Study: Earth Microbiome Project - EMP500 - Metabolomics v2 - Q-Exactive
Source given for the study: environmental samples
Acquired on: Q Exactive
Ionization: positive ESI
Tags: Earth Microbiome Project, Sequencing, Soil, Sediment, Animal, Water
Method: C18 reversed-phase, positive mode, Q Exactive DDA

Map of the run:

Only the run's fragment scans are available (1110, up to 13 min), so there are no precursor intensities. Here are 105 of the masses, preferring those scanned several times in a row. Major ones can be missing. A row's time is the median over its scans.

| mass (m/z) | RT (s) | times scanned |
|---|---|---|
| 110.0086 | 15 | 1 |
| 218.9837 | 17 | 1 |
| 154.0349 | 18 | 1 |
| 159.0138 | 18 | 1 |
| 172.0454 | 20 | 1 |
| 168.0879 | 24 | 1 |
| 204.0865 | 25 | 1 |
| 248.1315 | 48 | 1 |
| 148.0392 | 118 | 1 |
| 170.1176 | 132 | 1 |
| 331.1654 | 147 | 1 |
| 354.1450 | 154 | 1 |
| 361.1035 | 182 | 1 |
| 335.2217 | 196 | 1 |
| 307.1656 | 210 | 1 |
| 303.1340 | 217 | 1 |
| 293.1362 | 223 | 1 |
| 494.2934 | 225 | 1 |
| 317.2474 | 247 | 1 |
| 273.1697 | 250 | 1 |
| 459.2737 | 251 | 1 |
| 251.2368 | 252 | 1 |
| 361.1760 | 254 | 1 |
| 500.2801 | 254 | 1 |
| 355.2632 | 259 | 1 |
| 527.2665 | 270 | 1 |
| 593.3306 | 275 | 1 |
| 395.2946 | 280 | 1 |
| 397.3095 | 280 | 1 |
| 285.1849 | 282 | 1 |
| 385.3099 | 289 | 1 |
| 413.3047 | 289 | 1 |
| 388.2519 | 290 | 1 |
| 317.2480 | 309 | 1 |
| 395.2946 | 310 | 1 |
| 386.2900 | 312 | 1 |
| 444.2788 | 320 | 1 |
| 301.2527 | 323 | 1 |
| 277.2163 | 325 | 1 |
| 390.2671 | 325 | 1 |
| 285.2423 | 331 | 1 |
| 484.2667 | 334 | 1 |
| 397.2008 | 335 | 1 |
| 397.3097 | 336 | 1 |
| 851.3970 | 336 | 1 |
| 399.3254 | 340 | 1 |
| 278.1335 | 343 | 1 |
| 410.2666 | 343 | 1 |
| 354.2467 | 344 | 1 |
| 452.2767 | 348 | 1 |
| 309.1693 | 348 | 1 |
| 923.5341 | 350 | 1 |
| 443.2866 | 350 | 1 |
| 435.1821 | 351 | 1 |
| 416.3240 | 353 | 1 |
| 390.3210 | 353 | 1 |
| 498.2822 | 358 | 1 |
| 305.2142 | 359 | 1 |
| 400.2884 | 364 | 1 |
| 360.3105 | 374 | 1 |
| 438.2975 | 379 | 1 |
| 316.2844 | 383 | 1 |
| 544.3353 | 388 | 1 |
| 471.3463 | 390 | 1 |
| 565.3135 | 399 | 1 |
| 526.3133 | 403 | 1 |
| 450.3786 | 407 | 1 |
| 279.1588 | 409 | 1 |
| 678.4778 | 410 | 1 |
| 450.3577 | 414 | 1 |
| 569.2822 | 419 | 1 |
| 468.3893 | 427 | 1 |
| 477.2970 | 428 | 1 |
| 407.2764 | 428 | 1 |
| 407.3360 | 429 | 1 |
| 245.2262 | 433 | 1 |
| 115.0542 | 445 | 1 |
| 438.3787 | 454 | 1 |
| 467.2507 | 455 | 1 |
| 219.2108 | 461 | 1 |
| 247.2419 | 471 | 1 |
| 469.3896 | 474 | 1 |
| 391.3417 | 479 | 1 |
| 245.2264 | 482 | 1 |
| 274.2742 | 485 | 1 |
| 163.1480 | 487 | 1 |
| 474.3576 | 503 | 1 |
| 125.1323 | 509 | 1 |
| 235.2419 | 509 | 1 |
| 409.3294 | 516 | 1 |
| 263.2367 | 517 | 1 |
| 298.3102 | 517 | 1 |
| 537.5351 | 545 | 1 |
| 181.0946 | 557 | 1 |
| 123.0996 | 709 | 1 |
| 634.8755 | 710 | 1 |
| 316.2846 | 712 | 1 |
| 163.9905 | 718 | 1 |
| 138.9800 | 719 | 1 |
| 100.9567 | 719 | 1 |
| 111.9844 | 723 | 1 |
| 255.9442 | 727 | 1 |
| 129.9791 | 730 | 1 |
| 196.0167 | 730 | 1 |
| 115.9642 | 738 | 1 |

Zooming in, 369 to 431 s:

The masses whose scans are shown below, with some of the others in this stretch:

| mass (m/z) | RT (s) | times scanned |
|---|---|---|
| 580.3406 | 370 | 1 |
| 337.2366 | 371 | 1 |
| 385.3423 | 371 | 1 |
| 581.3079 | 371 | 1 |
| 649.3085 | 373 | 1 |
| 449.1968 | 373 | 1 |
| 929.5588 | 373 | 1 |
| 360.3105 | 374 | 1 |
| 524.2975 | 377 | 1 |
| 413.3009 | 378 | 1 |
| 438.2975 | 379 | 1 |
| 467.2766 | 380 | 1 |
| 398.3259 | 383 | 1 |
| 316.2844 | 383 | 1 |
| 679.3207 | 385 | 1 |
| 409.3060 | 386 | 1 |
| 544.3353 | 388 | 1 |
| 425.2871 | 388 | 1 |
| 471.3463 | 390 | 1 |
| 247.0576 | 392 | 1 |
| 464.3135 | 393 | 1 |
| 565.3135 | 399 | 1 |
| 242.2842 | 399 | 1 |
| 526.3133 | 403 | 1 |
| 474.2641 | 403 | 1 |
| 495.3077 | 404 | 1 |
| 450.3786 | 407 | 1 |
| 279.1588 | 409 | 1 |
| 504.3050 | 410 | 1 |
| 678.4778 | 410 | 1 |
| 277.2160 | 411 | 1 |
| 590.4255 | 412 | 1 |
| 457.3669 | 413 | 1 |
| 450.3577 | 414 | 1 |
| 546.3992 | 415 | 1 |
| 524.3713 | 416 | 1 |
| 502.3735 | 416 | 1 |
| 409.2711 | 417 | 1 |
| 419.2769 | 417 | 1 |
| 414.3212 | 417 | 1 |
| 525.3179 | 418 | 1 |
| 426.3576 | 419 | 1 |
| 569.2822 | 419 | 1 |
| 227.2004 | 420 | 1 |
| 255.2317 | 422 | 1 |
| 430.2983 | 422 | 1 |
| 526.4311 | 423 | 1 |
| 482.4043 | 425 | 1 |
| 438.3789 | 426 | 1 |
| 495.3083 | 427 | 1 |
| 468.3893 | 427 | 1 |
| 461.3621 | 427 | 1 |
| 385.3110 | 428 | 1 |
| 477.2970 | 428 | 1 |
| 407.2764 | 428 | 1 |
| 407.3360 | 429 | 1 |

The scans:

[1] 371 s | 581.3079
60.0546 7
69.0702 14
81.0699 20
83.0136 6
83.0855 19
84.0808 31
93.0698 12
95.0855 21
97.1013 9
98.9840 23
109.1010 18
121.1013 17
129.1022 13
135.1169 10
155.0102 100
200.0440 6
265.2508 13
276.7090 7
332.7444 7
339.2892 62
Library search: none. No formula scored well. Fragments with one fitting formula: 109.1010 C8H13+, 95.0855 C7H11+, 84.0808 C5H10N+, 83.0855 C6H11+, 81.0699 C6H9+. Possible markers: 84.0808 (lysine or pipecolate immonium).

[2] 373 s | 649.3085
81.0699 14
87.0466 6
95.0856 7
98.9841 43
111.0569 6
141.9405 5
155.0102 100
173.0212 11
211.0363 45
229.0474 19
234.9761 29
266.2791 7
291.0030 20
Tentative composition C27H55O13P2+. Likely class: Glycerophospholipids.

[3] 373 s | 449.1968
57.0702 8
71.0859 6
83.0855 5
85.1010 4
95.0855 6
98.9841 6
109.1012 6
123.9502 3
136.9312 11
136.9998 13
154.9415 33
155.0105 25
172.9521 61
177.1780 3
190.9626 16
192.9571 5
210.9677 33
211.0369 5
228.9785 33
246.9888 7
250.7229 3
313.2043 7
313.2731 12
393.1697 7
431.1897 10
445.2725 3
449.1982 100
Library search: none. No formula scored well. Fragments with one fitting formula: 109.1012 C8H13+, 95.0855 C7H11+, 83.0855 C6H11+, 71.0859 C5H11+, 57.0702 C4H9+.

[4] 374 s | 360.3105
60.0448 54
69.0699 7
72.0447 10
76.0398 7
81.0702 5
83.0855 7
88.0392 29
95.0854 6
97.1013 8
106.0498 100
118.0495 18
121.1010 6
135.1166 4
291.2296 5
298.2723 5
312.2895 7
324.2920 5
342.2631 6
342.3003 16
Likely formula C20H41NO4 ([M+H]+, ion C20H42NO4+). A better scan would help confirm this.

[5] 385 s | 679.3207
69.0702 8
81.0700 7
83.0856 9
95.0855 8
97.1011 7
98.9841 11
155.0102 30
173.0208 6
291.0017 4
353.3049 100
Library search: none. No formula scored well. Fragments with one fitting formula: 97.1011 C7H13+, 95.0855 C7H11+, 83.0856 C6H11+, 81.0700 C6H9+, 69.0702 C5H9+.

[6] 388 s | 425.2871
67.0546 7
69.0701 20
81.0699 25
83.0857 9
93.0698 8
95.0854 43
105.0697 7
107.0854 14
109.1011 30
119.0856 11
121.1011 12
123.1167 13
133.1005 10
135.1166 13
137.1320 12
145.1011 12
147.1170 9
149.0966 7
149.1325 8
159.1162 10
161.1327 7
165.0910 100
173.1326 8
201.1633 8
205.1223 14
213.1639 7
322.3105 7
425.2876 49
Tentative composition C22H42NaO6+. This ion alone may not settle the call.

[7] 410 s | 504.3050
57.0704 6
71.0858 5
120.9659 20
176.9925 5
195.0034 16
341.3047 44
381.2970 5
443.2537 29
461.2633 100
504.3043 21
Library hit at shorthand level: LPE 18:0 | C23H48NO7P | [M+Na]+. Class: lysophosphatidylethanolamine.

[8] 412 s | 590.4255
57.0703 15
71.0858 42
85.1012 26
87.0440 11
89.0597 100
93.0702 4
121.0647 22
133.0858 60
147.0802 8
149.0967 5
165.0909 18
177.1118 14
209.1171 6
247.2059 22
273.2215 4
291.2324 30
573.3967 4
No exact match. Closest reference: Nonoxynol-9, CCCCCCCCCc1ccc(OCCOCCOCCOCCOCCOCCOCCOCCOCCO)cc1 ([M+NH4]+ 634.4525), shifted by -44.0262 (-C2H4O). That gives C31H56O9 ([M+NH4]+).

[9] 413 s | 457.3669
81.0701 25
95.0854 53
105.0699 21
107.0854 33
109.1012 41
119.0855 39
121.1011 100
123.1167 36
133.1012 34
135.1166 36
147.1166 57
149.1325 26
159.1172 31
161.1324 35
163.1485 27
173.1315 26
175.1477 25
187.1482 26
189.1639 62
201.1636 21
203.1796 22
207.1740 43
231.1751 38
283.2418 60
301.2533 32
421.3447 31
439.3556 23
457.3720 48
Ion formula C30H49O3+; adduct and structure open.

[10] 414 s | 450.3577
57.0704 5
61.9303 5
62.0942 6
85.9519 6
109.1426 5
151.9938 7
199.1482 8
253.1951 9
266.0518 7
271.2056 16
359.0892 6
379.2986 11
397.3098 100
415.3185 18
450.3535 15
Likely formula C27H44O4 ([M+NH4]+, ion C27H48NO4+). Likely class: Steroids and steroid derivatives.
Possible structures for C27H44O4 [M+NH4]+ (probability): 3beta,7alpha-Dihydroxy-5-cholestenoate, CC(CCCC(C)C1CCC2C3C(O)C=C4CC(O)CCC4(C)C3CCC12C)C(=O)O (0.20); other (0.80)

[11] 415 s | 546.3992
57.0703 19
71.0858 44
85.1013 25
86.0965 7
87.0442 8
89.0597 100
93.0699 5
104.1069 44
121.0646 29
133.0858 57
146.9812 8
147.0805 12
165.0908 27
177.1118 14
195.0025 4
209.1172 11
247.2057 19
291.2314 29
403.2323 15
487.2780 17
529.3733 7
Ion formula C29H56NO8+; adduct and structure open. Likely class: Phenol ethers.

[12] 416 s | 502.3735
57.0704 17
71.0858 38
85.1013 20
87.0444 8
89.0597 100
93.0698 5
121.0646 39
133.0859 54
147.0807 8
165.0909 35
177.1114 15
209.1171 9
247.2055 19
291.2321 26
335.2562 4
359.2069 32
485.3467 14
Ion formula C27H52NO7+; adduct and structure open. Likely class: Benzene and substituted derivatives.

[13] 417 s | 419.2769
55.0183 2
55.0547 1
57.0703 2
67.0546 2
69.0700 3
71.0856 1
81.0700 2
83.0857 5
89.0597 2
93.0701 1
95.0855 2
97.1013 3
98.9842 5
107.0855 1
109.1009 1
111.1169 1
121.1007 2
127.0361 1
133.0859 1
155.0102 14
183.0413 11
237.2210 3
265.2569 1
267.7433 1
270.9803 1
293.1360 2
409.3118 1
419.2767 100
Likely formula C23H40O5 ([M+Na]+, ion C23H40NaO5+). This ion alone may not settle the call.

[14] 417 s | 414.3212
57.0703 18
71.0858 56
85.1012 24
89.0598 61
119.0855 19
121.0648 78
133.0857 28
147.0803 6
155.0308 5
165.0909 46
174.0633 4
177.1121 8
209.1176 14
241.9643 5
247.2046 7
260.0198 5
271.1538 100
Comes out with scan 13, and together they fit one molecule, C23H40O5, as [M+Na]+ there and [M+NH4]+ here. [M+NH4]+ of C23H40O5; a weak lead is nonoxynol 4, CCCCCCCCCc1ccc(OCCOCCOCCOCCO)cc1 or something close to it.

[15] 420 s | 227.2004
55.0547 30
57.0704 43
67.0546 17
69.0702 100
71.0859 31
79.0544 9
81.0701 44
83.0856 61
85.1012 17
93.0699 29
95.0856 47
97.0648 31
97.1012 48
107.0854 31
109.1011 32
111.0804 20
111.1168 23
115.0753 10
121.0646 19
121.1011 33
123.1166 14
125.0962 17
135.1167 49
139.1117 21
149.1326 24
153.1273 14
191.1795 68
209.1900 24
Ion formula C14H27O2+; adduct and structure open.

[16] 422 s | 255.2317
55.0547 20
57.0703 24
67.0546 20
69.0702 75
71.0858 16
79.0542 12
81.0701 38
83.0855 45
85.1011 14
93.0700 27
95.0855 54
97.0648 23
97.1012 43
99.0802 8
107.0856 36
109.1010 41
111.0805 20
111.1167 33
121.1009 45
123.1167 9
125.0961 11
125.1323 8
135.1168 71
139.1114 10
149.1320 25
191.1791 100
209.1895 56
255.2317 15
Ion formula C16H31O2+; adduct and structure open.

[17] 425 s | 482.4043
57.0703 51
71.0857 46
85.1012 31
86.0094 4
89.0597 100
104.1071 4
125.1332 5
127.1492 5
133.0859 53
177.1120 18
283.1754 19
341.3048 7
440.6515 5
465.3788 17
Likely formula C25H52O7 ([M+NH4]+, ion C25H56NO7+). Likely class: Organooxygen compounds.

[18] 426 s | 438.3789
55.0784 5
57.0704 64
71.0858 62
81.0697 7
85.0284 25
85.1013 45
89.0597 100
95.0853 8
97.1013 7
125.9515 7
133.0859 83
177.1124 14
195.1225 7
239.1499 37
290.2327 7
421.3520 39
Likely formula C23H48O6 ([M+NH4]+, ion C23H52NO6+). Likely class: Organooxygen compounds.

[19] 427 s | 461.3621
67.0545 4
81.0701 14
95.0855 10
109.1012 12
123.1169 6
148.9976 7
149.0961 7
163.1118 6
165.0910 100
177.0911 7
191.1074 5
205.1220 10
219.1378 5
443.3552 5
Ion formula C29H49O4+; adduct and structure open. Likely class: Prenol lipids.

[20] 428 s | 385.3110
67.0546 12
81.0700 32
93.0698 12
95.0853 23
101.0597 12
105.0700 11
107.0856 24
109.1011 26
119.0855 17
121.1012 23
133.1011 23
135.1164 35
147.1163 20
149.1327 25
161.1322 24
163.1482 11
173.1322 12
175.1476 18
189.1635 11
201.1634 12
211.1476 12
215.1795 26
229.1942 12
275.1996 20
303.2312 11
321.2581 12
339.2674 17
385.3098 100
Ion formula C26H41O2+; adduct and structure open. Likely class: Steroids and steroid derivatives.

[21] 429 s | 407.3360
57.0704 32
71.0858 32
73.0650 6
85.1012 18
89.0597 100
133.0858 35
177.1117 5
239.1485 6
Level 2: Laureth-5 | C22H46O6 | [M+H]+ | CCCCCCCCCCCCOCCOCCOCCOCCOCCO Branching and double-bond position are not determined by this spectrum. (Organic oxygen compounds > Organooxygen compounds)

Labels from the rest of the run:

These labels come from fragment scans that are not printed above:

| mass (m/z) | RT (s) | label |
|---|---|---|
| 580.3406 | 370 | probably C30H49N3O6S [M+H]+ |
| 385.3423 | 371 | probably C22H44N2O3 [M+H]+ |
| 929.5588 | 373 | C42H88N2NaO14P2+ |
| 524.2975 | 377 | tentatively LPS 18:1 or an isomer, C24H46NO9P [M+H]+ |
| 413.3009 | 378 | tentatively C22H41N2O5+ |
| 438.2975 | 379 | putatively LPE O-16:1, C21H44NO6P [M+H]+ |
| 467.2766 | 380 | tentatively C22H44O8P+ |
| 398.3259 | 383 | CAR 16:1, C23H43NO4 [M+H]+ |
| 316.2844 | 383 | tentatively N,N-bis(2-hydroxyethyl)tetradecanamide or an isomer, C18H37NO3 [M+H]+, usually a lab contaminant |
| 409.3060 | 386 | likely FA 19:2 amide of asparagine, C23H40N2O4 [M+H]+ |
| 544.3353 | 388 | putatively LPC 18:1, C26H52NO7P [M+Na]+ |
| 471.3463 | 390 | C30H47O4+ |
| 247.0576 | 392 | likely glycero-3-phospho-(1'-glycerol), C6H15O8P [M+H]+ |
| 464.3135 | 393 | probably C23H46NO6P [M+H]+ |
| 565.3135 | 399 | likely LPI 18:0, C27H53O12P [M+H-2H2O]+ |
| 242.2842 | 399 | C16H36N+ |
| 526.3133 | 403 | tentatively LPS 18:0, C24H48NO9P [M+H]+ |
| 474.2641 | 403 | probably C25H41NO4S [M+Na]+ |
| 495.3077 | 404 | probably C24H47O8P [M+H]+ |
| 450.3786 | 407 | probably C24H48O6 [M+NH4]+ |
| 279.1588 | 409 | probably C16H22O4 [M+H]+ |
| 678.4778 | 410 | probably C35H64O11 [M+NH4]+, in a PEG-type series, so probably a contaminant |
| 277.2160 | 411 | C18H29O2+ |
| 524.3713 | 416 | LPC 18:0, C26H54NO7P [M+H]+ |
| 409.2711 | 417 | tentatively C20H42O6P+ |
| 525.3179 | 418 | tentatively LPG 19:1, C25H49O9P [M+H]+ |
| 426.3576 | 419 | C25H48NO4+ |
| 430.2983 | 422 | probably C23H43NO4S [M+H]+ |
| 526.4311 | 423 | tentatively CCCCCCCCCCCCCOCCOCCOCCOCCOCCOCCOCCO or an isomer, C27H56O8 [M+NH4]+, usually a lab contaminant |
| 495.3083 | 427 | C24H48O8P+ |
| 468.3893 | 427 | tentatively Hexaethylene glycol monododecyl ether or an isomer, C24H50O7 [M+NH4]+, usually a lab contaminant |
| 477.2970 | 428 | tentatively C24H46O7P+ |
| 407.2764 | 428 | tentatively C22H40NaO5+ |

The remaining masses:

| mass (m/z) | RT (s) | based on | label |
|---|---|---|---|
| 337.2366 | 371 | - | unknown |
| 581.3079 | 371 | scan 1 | unknown |
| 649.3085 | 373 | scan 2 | tentatively C27H55O13P2+ |
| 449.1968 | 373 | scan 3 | unknown |
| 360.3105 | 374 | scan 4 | probably C20H41NO4 [M+H]+ |
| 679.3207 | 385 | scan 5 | unknown |
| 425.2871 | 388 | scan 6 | tentatively C22H42NaO6+ |
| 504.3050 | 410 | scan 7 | putatively LPE 18:0, C23H48NO7P [M+Na]+ |
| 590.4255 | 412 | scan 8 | probably C31H56O9 [M+NH4]+, in a PEG-type series, so probably a contaminant |
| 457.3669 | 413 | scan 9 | C30H49O3+ |
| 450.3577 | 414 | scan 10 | probably C27H44O4 [M+NH4]+ |
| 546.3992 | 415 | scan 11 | C29H56NO8+, in a PEG-type series, so probably a contaminant |
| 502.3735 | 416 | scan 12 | C27H52NO7+, in a PEG-type series, so probably a contaminant |
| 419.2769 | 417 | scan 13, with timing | probably [M+Na]+ of the molecule that gives 414.3212 (tentatively nonoxynol 4 or an isomer), usually a lab contaminant |
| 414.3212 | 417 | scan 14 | tentatively nonoxynol 4 or an isomer, C23H40O5 [M+NH4]+, usually a lab contaminant |
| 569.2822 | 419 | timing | probably [M+2Na-H]+ of the molecule that gives 525.3179 (tentatively LPG 19:1) |
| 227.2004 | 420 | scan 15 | C14H27O2+ |
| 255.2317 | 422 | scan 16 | C16H31O2+ |
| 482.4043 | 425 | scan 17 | probably C25H52O7 [M+NH4]+ |
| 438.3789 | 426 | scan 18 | probably C23H48O6 [M+NH4]+ |
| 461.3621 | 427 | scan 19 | C29H49O4+ |
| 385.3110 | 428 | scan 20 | C26H41O2+ |
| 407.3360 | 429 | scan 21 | putatively Laureth-5 or an isomer, C22H46O6 [M+H]+, usually a lab contaminant |

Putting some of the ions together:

- At 417 s, 2 masses probably come from one molecule, tentatively nonoxynol 4 or an isomer (C23H40O5), usually a lab contaminant: 414.3212 [M+NH4]+ and 419.2769 [M+Na]+.
- At 418 s, 2 masses probably come from one molecule, tentatively LPG 19:1 (C25H49O9P): 525.3179 [M+H]+ and 569.2822 [M+2Na-H]+.